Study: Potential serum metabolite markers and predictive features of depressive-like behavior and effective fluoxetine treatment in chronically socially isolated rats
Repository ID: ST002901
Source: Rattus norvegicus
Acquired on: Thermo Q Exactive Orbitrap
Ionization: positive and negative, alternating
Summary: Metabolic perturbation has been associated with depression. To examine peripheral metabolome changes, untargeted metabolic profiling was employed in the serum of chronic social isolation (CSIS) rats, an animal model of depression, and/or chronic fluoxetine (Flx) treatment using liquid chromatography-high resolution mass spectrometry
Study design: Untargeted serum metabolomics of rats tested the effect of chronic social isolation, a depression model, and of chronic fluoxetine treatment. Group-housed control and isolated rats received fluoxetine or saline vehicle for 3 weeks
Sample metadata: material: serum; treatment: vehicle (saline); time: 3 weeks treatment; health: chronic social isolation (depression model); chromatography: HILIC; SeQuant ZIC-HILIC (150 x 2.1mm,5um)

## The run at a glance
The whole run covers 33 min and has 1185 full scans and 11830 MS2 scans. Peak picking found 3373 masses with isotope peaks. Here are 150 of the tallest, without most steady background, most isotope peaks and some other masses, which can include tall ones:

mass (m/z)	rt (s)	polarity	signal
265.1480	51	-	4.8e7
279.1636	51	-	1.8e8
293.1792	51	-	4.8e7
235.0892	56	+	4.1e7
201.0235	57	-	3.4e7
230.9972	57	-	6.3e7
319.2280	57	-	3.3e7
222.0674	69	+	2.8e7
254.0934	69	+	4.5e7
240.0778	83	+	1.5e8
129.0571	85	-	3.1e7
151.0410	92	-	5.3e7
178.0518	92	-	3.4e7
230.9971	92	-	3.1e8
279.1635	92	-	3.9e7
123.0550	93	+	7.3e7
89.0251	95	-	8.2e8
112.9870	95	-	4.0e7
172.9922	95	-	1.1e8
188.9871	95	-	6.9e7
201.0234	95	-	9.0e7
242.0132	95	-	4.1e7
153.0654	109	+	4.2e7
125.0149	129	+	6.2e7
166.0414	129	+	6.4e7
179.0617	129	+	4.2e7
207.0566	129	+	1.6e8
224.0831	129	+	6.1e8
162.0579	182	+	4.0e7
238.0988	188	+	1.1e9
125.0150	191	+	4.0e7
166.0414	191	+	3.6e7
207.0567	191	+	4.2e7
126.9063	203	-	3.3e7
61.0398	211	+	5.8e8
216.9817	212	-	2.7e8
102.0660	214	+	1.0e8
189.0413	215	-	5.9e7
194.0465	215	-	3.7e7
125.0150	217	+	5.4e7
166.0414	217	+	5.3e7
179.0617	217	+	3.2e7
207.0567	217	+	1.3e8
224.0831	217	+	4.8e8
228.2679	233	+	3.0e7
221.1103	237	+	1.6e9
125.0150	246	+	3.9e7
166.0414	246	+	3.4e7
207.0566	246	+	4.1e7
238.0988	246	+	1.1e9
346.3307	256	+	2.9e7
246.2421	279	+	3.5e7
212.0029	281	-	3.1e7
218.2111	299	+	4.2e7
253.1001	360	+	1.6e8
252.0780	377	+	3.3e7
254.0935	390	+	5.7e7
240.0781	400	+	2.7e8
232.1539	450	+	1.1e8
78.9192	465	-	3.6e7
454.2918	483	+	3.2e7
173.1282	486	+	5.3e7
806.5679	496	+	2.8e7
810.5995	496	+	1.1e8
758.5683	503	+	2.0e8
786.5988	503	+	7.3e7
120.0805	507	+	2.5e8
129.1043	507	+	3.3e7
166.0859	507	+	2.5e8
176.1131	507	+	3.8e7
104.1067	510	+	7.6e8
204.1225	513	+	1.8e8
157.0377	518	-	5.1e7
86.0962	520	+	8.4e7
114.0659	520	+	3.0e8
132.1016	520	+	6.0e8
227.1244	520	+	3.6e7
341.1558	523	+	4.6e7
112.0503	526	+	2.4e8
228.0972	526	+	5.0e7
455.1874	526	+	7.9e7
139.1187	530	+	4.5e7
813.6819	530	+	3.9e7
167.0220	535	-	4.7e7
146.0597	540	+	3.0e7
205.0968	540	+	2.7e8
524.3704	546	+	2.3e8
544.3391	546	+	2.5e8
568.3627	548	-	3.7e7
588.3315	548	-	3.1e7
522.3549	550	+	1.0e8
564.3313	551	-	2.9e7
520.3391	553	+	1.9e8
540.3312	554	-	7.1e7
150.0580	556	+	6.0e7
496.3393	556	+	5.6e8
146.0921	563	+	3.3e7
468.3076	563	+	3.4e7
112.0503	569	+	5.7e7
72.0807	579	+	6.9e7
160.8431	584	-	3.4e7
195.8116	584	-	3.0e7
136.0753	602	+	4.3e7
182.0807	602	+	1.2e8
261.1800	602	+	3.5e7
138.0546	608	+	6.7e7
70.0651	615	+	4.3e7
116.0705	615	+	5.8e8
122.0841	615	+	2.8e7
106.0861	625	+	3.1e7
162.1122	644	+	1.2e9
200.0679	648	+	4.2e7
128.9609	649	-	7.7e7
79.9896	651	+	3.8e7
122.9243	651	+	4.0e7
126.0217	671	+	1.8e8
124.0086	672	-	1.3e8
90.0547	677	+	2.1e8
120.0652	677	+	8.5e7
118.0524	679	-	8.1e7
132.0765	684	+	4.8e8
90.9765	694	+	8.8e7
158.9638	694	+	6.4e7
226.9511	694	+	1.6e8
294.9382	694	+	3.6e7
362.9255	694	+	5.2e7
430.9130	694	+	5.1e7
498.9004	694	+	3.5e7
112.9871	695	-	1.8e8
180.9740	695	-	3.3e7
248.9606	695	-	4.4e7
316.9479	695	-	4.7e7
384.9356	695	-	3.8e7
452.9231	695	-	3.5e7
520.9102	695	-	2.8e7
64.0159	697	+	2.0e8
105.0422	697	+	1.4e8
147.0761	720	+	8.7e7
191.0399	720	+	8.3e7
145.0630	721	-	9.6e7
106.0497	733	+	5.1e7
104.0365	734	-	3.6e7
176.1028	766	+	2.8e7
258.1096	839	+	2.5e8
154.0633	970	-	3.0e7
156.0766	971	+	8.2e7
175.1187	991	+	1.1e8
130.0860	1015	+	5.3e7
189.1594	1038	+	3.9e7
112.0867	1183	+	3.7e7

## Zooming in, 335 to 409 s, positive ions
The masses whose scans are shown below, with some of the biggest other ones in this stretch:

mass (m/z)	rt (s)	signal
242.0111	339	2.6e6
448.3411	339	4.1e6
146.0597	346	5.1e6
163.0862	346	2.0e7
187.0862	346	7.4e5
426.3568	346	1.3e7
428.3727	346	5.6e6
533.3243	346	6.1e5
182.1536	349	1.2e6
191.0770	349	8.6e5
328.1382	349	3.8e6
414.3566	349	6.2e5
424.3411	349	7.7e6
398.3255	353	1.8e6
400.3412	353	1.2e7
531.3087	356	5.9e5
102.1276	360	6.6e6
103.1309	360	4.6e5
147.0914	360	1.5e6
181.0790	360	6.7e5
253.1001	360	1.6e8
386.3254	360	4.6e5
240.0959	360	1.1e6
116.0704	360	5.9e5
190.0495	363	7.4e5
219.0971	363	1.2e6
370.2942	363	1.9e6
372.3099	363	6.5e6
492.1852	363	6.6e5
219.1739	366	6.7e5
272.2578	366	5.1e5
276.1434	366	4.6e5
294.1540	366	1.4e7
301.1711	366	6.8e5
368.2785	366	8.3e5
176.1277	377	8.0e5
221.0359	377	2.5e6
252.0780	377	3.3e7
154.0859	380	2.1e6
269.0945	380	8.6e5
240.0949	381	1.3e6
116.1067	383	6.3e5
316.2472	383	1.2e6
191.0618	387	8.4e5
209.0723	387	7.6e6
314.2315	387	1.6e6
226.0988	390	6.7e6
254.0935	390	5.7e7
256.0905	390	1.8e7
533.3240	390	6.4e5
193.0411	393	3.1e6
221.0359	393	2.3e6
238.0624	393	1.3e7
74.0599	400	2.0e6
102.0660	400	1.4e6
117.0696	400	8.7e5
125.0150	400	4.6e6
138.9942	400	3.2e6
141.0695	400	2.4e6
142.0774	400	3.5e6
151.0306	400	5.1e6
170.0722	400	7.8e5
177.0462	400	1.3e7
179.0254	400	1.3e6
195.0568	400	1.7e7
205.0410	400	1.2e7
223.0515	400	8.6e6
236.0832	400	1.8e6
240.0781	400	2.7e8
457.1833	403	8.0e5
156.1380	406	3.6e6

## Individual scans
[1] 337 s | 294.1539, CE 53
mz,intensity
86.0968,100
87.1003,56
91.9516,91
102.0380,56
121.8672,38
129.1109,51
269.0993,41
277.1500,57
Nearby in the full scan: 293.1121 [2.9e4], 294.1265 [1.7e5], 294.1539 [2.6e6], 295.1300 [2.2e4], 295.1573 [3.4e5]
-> Best ion formula, uncertain: C12H24NO7+. This scan alone may not settle the call. Much of the strong signal is not assigned to this ion.

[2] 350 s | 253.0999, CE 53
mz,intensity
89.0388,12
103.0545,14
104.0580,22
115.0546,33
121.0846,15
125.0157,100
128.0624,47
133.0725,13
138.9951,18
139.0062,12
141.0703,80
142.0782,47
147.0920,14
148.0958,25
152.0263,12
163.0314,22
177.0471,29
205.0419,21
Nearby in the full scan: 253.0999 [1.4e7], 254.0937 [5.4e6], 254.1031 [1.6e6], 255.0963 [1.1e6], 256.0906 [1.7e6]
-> Likely formula C12H16N2O2S ([M+H]+, ion C12H17N2O2S+). This scan alone may not settle the call. Estimated probability 0.89.
Annotated peaks: 89.0388 C7H5+ (C5H12N2O2S lost) | 103.0545 C8H7+ (C4H10N2O2S lost) | 115.0546 C9H7+ (C3H10N2O2S lost) | 128.0624 C10H8+• | 141.0703 C11H9+ | 142.0782 C11H10+• | 147.0920 C9H11N2+ (C3H6O2S lost)

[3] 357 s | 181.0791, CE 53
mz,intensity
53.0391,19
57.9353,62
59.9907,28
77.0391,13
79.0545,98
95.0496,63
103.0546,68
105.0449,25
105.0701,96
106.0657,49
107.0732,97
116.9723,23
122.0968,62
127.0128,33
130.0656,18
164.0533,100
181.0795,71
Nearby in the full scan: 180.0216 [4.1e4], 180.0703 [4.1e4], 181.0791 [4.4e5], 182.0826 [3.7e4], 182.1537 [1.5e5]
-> Likely formula C9H12N2S ([M+H]+, ion C9H13N2S+). Estimated probability 0.97.
Structure candidates for C9H12N2S [M+H]+, most likely first: 0.18 (2,6-dimethylphenyl)thiourea, Cc1cccc(C)c1NC(N)=S | 0.82 none of these
Annotated peaks: 53.0391 C4H5+ (C5H8N2S lost) | 59.9907 CH2NS+ (C8H11N lost) | 77.0391 C6H5+ (C3H8N2S lost) | 79.0545 C6H7+ (C3H6N2S lost) | 103.0546 C8H7+ (CH6N2S lost) | 105.0449 C6H5N2+ (C3H8S lost) | 105.0701 C8H9+ (CH4N2S lost) | 106.0657 C7H8N+ (C2H5NS lost) | 107.0732 C7H9N+• | 122.0968 C8H12N+ (CHNS lost) | 130.0656 C9H8N+ | 164.0533 C9H10NS+ (NH3 lost) | 181.0795 precursor

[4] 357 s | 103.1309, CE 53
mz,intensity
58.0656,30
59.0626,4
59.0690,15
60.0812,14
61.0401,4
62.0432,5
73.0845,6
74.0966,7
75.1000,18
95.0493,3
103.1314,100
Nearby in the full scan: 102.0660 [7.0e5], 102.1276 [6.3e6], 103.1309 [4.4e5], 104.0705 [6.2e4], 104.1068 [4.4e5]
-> Ion formula C6H16N+; adduct and structure open. The selected precursor is its M+1 isotope peak.

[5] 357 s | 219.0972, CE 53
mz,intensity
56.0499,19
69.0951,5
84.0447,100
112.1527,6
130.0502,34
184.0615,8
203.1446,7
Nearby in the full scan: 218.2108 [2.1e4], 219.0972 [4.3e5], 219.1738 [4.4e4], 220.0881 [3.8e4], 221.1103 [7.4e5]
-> Likely formula C8H14N2O5 ([M+H]+, ion C8H15N2O5+). Estimated probability 0.99.
Annotated peaks: 56.0499 C3H6N+ (C5H9NO5 lost) | 84.0447 C4H6NO+ (C4H9NO4 lost) | 130.0502 C5H8NO3+ (C3H7NO2 lost) | 184.0615 C8H10NO4+ (H2O + NH3 lost)

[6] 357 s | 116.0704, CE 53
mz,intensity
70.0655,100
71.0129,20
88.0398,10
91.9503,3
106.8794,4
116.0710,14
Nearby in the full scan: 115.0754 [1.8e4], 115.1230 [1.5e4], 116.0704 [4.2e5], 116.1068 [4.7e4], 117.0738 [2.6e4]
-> Likely formula C5H9NO2 ([M+H]+, ion C5H10NO2+). Estimated probability 0.88.
Structure candidates for C5H9NO2 [M+H]+, most likely first: 0.41 Proline, O=C(O)C1CCCN1 | 0.59 none of these
Annotated peaks: 70.0655 C4H8N+ (CH2O2 lost) | 71.0129 C3H3O2+ (C2H7N lost) | 88.0398 C3H6NO2+ (C2H4 lost) | 116.0710 precursor

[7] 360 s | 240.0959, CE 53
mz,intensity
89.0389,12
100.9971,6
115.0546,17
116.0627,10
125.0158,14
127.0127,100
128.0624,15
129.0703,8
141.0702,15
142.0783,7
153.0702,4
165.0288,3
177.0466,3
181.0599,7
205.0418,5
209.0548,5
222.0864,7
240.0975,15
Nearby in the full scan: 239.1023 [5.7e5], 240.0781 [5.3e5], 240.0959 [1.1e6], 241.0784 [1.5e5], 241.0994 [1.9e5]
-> Ion formula C13H17ClNO+; adduct and structure open. The selected precursor is its M+2 isotope peak.

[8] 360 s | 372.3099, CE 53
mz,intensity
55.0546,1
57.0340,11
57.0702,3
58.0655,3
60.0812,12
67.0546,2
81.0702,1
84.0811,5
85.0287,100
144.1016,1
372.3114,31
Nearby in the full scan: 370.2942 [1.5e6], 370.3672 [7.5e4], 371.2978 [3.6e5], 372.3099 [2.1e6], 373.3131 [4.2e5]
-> [M]+ of CAR 14:0, C21H42NO4; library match, given at the level the spectrum supports.
Annotated peaks: 57.0340 C3H5O+ | 57.0702 C4H9+ | 58.0655 C3H8N+ | 60.0812 C3H10N+ | 67.0546 C5H7+ | 81.0702 C6H9+ | 84.0811 C5H10N+ | 85.0287 C4H5O2+ | 144.1016 C7H14NO2+ | 372.3114 precursor

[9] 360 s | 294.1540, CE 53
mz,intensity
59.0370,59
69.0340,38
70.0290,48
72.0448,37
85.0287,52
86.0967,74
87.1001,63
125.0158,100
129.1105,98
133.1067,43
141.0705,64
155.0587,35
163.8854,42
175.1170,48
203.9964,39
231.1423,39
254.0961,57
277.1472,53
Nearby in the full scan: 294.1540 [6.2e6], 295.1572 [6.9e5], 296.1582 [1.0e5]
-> Best ion formula, uncertain: C12H24NO7+. This scan alone may not settle the call.

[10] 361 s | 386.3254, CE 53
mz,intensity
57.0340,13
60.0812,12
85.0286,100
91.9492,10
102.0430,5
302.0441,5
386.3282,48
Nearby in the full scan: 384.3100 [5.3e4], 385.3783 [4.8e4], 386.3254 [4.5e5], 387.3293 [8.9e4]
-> Ion formula C22H44NO4+; adduct and structure open. Estimated probability 1.00.
Annotated peaks: 57.0340 C3H5O+ | 60.0812 C3H10N+ | 85.0286 C4H5O2+ | 386.3282 precursor

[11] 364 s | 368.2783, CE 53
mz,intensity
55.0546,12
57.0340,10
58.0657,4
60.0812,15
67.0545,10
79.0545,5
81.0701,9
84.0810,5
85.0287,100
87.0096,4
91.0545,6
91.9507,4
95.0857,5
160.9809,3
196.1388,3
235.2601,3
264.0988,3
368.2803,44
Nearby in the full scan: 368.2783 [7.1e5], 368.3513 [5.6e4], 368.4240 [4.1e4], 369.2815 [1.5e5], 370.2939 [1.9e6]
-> Ion formula C21H38NO4+; adduct and structure open. Estimated probability 1.00. Class: Fatty Acyls.
Annotated peaks: 55.0546 C4H7+ | 57.0340 C3H5O+ | 60.0812 C3H10N+ | 67.0545 C5H7+ | 79.0545 C6H7+ | 81.0701 C6H9+ | 84.0810 C5H10N+ | 85.0287 C4H5O2+ | 91.0545 C7H7+ | 95.0857 C7H11+ | 368.2803 precursor

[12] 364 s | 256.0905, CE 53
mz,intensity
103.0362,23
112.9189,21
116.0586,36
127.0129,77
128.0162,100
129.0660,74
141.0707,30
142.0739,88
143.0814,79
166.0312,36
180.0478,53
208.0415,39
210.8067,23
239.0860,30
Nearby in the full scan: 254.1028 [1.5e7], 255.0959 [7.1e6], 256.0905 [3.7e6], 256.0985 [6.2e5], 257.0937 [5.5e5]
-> Best ion formula, uncertain: C13H17ClNO2+. The selected precursor is its M+2 isotope peak.

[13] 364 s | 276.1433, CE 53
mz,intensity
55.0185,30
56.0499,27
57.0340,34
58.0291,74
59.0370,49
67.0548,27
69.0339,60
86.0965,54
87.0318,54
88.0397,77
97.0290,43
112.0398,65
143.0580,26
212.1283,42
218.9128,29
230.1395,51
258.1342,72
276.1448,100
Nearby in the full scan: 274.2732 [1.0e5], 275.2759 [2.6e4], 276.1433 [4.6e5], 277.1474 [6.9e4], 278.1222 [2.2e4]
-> Ion formula C12H22NO6+; adduct and structure open. Estimated probability 0.97.
Structure candidates for C12H23NO7 [M+H-H2O]+, most likely first: 0.13 CC(C)CC(NC(C=O)C(O)C(O)C(O)CO)C(=O)O | 0.87 none of these
Annotated peaks: 55.0185 C3H3O+ | 56.0499 C3H6N+ | 57.0340 C3H5O+ | 58.0291 C2H4NO+ | 67.0548 C5H7+ | 69.0339 C4H5O+ | 86.0965 C5H12N+ (C7H10O6 lost) | 88.0397 C3H6NO2+ (C9H16O4 lost) | 97.0290 C5H5O2+ (C7H17NO4 lost) | 112.0398 C5H6NO2+ (C7H16O4 lost) | 212.1283 C11H18NO3+ (CH2O2 + H2O lost) | 230.1395 C11H20NO4+ (CH2O2 lost) | 258.1342 C12H20NO5+ (H2O lost) | 276.1448 precursor

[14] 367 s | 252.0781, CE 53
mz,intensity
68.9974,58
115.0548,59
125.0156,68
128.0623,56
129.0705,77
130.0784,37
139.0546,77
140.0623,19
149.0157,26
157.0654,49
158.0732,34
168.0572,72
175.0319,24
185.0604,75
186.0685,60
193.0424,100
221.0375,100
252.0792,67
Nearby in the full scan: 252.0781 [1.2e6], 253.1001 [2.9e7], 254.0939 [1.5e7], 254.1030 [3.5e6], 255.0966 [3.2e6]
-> Ion formula C13H15ClNO2+; adduct and structure open. Estimated probability 0.95.
Annotated peaks: 68.9974 C3HO2+ (C10H14ClN lost) | 115.0548 C9H7+ (C4H8ClNO2 lost) | 125.0156 C7H6Cl+ (C6H9NO2 lost) | 128.0623 C10H8+• | 129.0705 C10H9+ (C3H6ClNO2 lost) | 130.0784 C10H10+• | 139.0546 C11H7+ | 140.0623 C11H8+• | 149.0157 C9H6Cl+ (C4H9NO2 lost) | 157.0654 C11H9O+ (C2H6ClNO lost) | 168.0572 C9H11ClN+ (C4H4O2 lost) | 175.0319 C11H8Cl+ (C2H7NO2 lost) | 185.0604 C9H12ClNO+• | 186.0685 C9H13ClNO+ (C4H2O lost) | 193.0424 C11H10ClO+ (C2H5NO lost) | 221.0375 C12H10ClO2+ (CH5N lost) | 252.0792 precursor

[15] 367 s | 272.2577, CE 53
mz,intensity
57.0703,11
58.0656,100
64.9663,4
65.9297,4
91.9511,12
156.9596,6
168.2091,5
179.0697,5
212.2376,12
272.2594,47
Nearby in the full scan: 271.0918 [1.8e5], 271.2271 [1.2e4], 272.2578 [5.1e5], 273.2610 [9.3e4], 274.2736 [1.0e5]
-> Ion formula C16H34NO2+; adduct and structure open. Estimated probability 1.00.
Structure candidates for C16H33NO2 [M+H]+, most likely first: 0.11 2-(Dodecyldimethylammonio)acetate, CCCCCCCCCCCC[N+](C)(C)CC(=O)[O-] | 0.04 methyl 2-[dodecyl(methyl)amino]acetate, CCCCCCCCCCCCN(C)CC(=O)OC | 0.85 none of these
Annotated peaks: 57.0703 C4H9+ | 58.0656 C3H8N+ | 212.2376 C14H30N+ (C2H4O2 lost) | 272.2594 precursor

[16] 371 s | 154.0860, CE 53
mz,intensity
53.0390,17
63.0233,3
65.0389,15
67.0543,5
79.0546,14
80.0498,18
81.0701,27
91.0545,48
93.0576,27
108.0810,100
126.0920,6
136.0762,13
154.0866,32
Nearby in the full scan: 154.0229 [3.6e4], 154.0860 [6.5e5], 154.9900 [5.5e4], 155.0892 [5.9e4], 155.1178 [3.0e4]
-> Ion formula C8H12NO2+; adduct and structure open. Estimated probability 1.00.
Annotated peaks: 53.0390 C4H5+ (C4H7NO2 lost) | 65.0389 C5H5+ (C3H7NO2 lost) | 67.0543 C5H7+ (C3H5NO2 lost) | 79.0546 C6H7+ (C2H5NO2 lost) | 80.0498 C5H6N+ (C3H6O2 lost) | 81.0701 C6H9+ (C2H3NO2 lost) | 91.0545 C7H7+ (CH5NO2 lost) | 93.0576 C6H7N+• | 108.0810 C7H10N+ (CH2O2 lost) | 126.0920 C7H12NO+ (CO lost) | 136.0762 C8H10NO+ (H2O lost) | 154.0866 precursor

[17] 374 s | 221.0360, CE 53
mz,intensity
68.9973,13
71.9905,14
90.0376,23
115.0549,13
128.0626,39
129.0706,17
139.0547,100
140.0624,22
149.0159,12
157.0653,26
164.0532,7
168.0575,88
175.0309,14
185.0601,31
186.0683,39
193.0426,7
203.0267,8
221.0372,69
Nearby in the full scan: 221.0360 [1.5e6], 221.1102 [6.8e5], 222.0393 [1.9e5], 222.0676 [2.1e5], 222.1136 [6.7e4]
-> Ion formula C12H10ClO2+; adduct and structure open. Estimated probability 1.00. Class: Benzene and substituted derivatives.
Annotated peaks: 68.9973 C3HO2+ (C9H9Cl lost) | 115.0549 C9H7+ (C3H3ClO2 lost) | 128.0626 C10H8+• | 129.0706 C10H9+ (C2HClO2 lost) | 139.0547 C11H7+ (CH3ClO2 lost) | 140.0624 C11H8+• | 149.0159 C9H6Cl+ (C3H4O2 lost) | 157.0653 C11H9O+ (CHClO lost) | 168.0575 C12H8O+• | 175.0309 C11H8Cl+ (CH2O2 lost) | 185.0601 C12H9O2+ (HCl lost) | 186.0683 C12H10O2+• | 193.0426 C11H10ClO+ (CO lost) | 203.0267 C12H8ClO+ (H2O lost) | 221.0372 precursor

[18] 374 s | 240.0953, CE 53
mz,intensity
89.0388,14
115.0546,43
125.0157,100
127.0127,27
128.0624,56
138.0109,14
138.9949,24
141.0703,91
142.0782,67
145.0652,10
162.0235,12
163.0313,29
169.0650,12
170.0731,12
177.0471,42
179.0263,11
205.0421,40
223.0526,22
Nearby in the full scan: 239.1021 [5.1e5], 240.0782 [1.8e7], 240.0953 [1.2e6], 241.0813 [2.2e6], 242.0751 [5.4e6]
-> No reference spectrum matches. Formula: undetermined. The spectrum may be mixed.

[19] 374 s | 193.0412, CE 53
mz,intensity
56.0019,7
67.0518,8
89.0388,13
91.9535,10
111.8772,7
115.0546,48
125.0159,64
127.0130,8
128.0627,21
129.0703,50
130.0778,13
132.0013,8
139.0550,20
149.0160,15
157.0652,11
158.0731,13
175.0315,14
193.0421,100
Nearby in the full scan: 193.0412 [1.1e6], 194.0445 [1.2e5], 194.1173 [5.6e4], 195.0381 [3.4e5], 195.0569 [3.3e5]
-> Ion formula C11H10ClO+; adduct and structure open. Estimated probability 1.00.
Annotated peaks: 89.0388 C7H5+ (C4H5ClO lost) | 115.0546 C9H7+ (C2H3ClO lost) | 125.0159 C7H6Cl+ (C4H4O lost) | 128.0627 C10H8+• | 129.0703 C10H9+ (CHClO lost) | 130.0778 C10H10+• | 139.0550 C11H7+ | 149.0160 C9H6Cl+ (C2H4O lost) | 157.0652 C11H9O+ (HCl lost) | 158.0731 C11H10O+• | 175.0315 C11H8Cl+ (H2O lost) | 193.0421 precursor

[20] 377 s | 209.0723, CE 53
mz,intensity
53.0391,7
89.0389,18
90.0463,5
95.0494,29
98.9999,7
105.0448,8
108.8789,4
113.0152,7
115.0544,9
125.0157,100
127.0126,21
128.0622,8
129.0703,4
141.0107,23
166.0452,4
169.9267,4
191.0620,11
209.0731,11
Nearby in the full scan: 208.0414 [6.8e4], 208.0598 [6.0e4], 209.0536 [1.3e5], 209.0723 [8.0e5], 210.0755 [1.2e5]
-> Ion formula C12H14ClO+; adduct and structure open. Estimated probability 0.97.
Structure candidates for C12H13ClO [M+H]+, most likely first: 0.05 6-(2-chlorophenyl)bicyclo[3.1.0]hexan-6-ol, OC1(c2ccccc2Cl)C2CCCC21 | 0.04 (2-chlorophenyl)-cyclopentylmethanone, O=C(c1ccccc1Cl)C1CCCC1 | 0.04 1-(2-chlorophenyl)cyclopentane-1-carbaldehyde, O=CC1(c2ccccc2Cl)CCCC1 | 0.03 2-(2-chlorophenyl)cyclohexan-1-one, O=C1CCCCC1c1ccccc1Cl | 0.84 none of these
Annotated peaks: 53.0391 C4H5+ (C8H9ClO lost) | 89.0389 C7H5+ (C5H9ClO lost) | 95.0494 C6H7O+ (C6H7Cl lost) | 98.9999 C5H4Cl+ (C7H10O lost) | 113.0152 C6H6Cl+ (C6H8O lost) | 115.0544 C9H7+ (C3H7ClO lost) | 125.0157 C7H6Cl+ (C5H8O lost) | 129.0703 C10H9+ (C2H5ClO lost) | 141.0107 C7H6ClO+ (C5H8 lost) | 191.0620 C12H12Cl+ (H2O lost) | 209.0731 precursor

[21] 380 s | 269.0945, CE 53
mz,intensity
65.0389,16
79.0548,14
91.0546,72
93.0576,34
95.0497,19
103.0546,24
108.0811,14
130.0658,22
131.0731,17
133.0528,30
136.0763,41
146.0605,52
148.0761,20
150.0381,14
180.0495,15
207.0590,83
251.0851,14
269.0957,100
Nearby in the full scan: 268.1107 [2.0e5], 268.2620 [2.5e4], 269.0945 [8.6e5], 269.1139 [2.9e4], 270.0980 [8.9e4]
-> Best ion formula, uncertain: C12H17N2O3S+. Estimated probability 0.67.
Annotated peaks: 65.0389 C5H5+ | 79.0548 C6H7+ (C6H10N2O3S lost) | 91.0546 C7H7+ (C5H10N2O3S lost) | 93.0576 C6H7N+• | 95.0497 C6H7O+ (C6H10N2O2S lost) | 103.0546 C8H7+ (C4H10N2O3S lost) | 108.0811 C7H10N+ (C5H7NO3S lost) | 130.0658 C9H8N+ (C3H9NO3S lost) | 131.0731 C9H9N+• | 133.0528 C8H7NO+• | 136.0763 C8H10NO+ (C4H7NO2S lost) | 146.0605 C9H8NO+ (C3H9NO2S lost) | 148.0761 C9H10NO+ (C3H7NO2S lost) | 150.0381 C8H8NS+ (C4H9NO3 lost) | 207.0590 C10H11N2OS+ (C2H6O2 lost) | 251.0851 C12H15N2O2S+ (H2O lost) | 269.0957 precursor

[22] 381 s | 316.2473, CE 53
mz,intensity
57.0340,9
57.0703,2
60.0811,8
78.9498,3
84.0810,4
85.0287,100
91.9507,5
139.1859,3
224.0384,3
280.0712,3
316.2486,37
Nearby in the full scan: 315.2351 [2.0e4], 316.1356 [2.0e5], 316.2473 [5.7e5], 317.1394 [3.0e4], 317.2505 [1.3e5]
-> Lipid CAR 10:0 (C17H33NO4, [M+H]+), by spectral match. The spectrum gives chain length, not branching or attachment site.
Annotated peaks: 57.0340 C3H5O+ | 57.0703 C4H9+ | 60.0811 C3H10N+ | 84.0810 C5H10N+ | 85.0287 C4H5O2+ | 316.2486 precursor

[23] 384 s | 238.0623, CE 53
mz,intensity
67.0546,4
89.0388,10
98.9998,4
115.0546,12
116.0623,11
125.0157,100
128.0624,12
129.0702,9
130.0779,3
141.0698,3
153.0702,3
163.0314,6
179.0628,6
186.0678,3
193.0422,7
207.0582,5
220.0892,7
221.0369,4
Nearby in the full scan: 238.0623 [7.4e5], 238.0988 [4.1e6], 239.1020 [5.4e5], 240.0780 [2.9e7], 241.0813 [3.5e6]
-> Ion formula C12H13ClNO2+; adduct and structure open. Estimated probability 0.95. Class: Benzene and substituted derivatives.
Annotated peaks: 89.0388 C7H5+ (C5H8ClNO2 lost) | 115.0546 C9H7+ (C3H6ClNO2 lost) | 116.0623 C9H8+• | 125.0157 C7H6Cl+ (C5H7NO2 lost) | 128.0624 C10H8+• | 129.0702 C10H9+ (C2H4ClNO2 lost) | 163.0314 C10H8Cl+ (C2H5NO2 lost) | 179.0628 C11H12Cl+ (CHNO2 lost) | 193.0422 C11H10ClO+ (CH3NO lost)

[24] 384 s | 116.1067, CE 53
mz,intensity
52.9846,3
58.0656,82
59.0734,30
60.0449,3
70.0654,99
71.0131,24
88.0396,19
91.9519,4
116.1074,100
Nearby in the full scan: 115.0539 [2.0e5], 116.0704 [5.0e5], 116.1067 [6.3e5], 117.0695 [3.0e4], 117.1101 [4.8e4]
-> Ion formula C6H14NO+; adduct and structure open. Estimated probability 1.00.
Annotated peaks: 58.0656 C3H8N+ (C3H6O lost) | 70.0654 C4H8N+ (C2H6O lost) | 116.1074 precursor

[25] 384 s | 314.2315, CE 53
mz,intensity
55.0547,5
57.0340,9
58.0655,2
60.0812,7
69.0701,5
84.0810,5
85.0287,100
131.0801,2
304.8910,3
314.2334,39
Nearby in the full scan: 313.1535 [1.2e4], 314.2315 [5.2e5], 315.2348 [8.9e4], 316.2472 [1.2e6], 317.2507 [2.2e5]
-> Ion formula C17H32NO4+; adduct and structure open. Estimated probability 1.00. Class: Fatty Acyls.
Annotated peaks: 55.0547 C4H7+ | 57.0340 C3H5O+ | 60.0812 C3H10N+ | 69.0701 C5H9+ | 84.0810 C5H10N+ | 85.0287 C4H5O2+ | 314.2334 precursor

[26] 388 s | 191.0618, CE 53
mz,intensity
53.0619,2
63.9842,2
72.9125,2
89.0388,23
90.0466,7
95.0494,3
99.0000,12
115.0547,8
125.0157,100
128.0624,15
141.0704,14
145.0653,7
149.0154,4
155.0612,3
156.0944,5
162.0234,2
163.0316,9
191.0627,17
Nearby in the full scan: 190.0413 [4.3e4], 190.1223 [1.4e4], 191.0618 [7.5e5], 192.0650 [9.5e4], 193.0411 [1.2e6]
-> Comes out with scan 20, and together they fit one molecule, C12H13ClO, as [M+H]+ there and [M+H-H2O]+ here. That would make the ion C12H12Cl+.
Annotated peaks: 89.0388 C7H5+ (C5H7Cl lost) | 99.0000 C5H4Cl+ (C7H8 lost) | 115.0547 C9H7+ (C3H5Cl lost) | 125.0157 C7H6Cl+ (C5H6 lost) | 128.0624 C10H8+• | 141.0704 C11H9+ (CH3Cl lost) | 149.0154 C9H6Cl+ (C3H6 lost) | 163.0316 C10H8Cl+ (C2H4 lost) | 191.0627 precursor

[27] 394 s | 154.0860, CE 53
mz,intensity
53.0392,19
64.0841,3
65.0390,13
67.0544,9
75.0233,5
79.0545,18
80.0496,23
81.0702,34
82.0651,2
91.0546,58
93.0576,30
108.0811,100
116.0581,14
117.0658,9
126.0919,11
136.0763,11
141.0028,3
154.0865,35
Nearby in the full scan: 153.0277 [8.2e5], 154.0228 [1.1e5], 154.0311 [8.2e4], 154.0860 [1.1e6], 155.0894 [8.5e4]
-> Ion formula C8H12NO2+; adduct and structure open. Estimated probability 1.00.
Annotated peaks: 53.0392 C4H5+ (C4H7NO2 lost) | 65.0390 C5H5+ (C3H7NO2 lost) | 67.0544 C5H7+ (C3H5NO2 lost) | 79.0545 C6H7+ (C2H5NO2 lost) | 80.0496 C5H6N+ (C3H6O2 lost) | 81.0702 C6H9+ (C2H3NO2 lost) | 91.0546 C7H7+ (CH5NO2 lost) | 93.0576 C6H7N+• | 108.0811 C7H10N+ (CH2O2 lost) | 126.0919 C7H12NO+ (CO lost) | 136.0763 C8H10NO+ (H2O lost) | 154.0865 precursor

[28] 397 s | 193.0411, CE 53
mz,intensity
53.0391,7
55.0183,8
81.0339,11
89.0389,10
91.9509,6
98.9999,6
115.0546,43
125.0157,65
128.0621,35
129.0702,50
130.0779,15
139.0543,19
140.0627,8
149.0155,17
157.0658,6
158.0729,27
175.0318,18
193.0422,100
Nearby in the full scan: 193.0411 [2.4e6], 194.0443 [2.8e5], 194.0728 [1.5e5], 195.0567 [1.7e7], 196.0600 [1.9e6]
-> Ion formula C11H10ClO+; adduct and structure open. Estimated probability 1.00.
Annotated peaks: 53.0391 C4H5+ (C7H5ClO lost) | 55.0183 C3H3O+ (C8H7Cl lost) | 81.0339 C5H5O+ (C6H5Cl lost) | 89.0389 C7H5+ (C4H5ClO lost) | 98.9999 C5H4Cl+ (C6H6O lost) | 115.0546 C9H7+ (C2H3ClO lost) | 125.0157 C7H6Cl+ (C4H4O lost) | 128.0621 C10H8+• | 129.0702 C10H9+ (CHClO lost) | 130.0779 C10H10+• | 139.0543 C11H7+ | 140.0627 C11H8+• | 149.0155 C9H6Cl+ (C2H4O lost) | 157.0658 C11H9O+ (HCl lost) | 158.0729 C11H10O+• | 175.0318 C11H8Cl+ (H2O lost) | 193.0422 precursor

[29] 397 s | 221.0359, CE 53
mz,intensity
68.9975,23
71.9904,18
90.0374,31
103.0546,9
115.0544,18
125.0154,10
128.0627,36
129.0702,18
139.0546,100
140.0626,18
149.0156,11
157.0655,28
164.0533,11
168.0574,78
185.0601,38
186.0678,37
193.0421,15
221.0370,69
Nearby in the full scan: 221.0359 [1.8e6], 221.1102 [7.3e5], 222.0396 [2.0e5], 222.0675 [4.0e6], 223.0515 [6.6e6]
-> Ion formula C12H10ClO2+; adduct and structure open. Estimated probability 1.00.
Annotated peaks: 68.9975 C3HO2+ (C9H9Cl lost) | 103.0546 C8H7+ (C4H3ClO2 lost) | 115.0544 C9H7+ (C3H3ClO2 lost) | 125.0154 C7H6Cl+ (C5H4O2 lost) | 128.0627 C10H8+• | 129.0702 C10H9+ (C2HClO2 lost) | 139.0546 C11H7+ (CH3ClO2 lost) | 140.0626 C11H8+• | 149.0156 C9H6Cl+ (C3H4O2 lost) | 157.0655 C11H9O+ (CHClO lost) | 168.0574 C12H8O+• | 185.0601 C12H9O2+ (HCl lost) | 186.0678 C12H10O2+• | 193.0421 C11H10ClO+ (CO lost) | 221.0370 precursor

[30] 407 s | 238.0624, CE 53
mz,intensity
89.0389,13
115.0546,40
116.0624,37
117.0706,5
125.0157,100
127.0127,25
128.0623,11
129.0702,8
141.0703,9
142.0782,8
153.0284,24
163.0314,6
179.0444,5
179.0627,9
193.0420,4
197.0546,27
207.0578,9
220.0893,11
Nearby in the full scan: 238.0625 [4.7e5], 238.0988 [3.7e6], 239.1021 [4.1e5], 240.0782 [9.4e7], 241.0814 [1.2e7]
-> Ion formula C12H13ClNO2+; adduct and structure open. Estimated probability 0.95.
Annotated peaks: 89.0389 C7H5+ (C5H8ClNO2 lost) | 115.0546 C9H7+ (C3H6ClNO2 lost) | 116.0624 C9H8+• | 117.0706 C9H9+ (C3H4ClNO2 lost) | 125.0157 C7H6Cl+ (C5H7NO2 lost) | 128.0623 C10H8+• | 129.0702 C10H9+ (C2H4ClNO2 lost) | 141.0703 C11H9+ (CH4ClNO2 lost) | 163.0314 C10H8Cl+ (C2H5NO2 lost) | 179.0627 C11H12Cl+ (CHNO2 lost) | 193.0420 C11H10ClO+ (CH3NO lost)

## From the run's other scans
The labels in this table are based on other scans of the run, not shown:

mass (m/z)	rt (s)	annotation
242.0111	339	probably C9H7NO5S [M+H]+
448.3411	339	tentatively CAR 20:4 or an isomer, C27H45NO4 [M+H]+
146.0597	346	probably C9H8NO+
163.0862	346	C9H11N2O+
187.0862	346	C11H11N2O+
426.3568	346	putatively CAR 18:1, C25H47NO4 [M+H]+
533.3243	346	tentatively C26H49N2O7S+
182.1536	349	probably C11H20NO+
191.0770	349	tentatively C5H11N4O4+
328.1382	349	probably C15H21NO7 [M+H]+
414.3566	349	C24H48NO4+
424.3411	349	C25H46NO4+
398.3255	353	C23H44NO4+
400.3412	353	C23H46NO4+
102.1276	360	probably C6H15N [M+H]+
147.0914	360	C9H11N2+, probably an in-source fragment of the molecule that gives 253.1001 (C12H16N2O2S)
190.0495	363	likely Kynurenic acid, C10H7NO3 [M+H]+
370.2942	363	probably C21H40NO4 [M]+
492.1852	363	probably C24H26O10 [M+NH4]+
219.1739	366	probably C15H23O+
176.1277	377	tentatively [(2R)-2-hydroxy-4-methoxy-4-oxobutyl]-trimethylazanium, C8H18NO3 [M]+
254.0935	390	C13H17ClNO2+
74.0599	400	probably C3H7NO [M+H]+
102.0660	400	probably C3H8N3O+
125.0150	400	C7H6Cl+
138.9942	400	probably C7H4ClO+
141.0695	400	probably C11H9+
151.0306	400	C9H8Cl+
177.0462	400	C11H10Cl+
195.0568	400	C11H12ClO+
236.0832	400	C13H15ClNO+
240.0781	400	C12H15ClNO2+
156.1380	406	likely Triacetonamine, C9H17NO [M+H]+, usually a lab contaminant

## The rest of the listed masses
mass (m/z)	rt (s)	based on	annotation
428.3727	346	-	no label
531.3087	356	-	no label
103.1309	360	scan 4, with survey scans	probably an isotope peak of 102.1276
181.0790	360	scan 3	probably C9H12N2S [M+H]+
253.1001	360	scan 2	probably C12H16N2O2S [M+H]+
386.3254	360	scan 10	C22H44NO4+
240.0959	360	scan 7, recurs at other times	perhaps an isotope peak of C13H17ClNO+ (perhaps background, or a peak's tail)
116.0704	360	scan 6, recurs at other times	probably C5H9NO2 [M+H]+ (perhaps background, or a peak's tail)
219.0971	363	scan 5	probably C8H14N2O5 [M+H]+
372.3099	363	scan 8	putatively CAR 14:0, C21H42NO4 [M]+
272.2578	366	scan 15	C16H34NO2+
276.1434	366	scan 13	C12H22NO6+
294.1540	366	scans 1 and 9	tentatively C12H24NO7+ (the spectrum may be mixed)
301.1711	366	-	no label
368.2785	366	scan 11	C21H38NO4+
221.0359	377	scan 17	C12H10ClO2+
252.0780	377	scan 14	C13H15ClNO2+
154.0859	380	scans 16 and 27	C8H12NO2+
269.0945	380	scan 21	tentatively C12H17N2O3S+
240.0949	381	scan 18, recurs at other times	no label (perhaps background, or a peak's tail)
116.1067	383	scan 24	C6H14NO+
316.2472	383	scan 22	putatively CAR 10:0, C17H33NO4 [M+H]+
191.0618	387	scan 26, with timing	probably [M+H-H2O]+ of the molecule that gives 209.0723 (C12H13ClO)
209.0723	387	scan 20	C12H14ClO+, which with 226.0988 and 191.0618 fits [M+H]+ of C12H13ClO
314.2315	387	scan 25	C17H32NO4+
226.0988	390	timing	probably [M+NH4]+ of the molecule that gives 209.0723 (C12H13ClO)
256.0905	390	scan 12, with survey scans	probably an isotope peak of 254.0935
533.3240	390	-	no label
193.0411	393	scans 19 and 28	C11H10ClO+
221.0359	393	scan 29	C12H10ClO2+
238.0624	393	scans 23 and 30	C12H13ClNO2+
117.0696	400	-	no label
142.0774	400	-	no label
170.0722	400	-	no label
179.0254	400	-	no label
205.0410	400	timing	probably [M+H-H2O]+ of the molecule that gives 240.0781 (C12H11ClO2)
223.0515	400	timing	probably [M+H]+ of the molecule that gives 240.0781 (C12H11ClO2)
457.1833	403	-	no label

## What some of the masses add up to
- At 360 s, 2 masses probably come from one molecule, C12H16N2O2S: 253.1001 [M+H]+ and 147.0914 fragment.
- At 387 s, 3 masses probably come from one molecule, C12H13ClO: 209.0723 [M+H]+, 226.0988 [M+NH4]+ and 191.0618 [M+H-H2O]+.
- At 400 s, 3 masses probably come from one molecule, C12H11ClO2: 240.0781 [M+NH4]+, 223.0515 [M+H]+ and 205.0410 [M+H-H2O]+.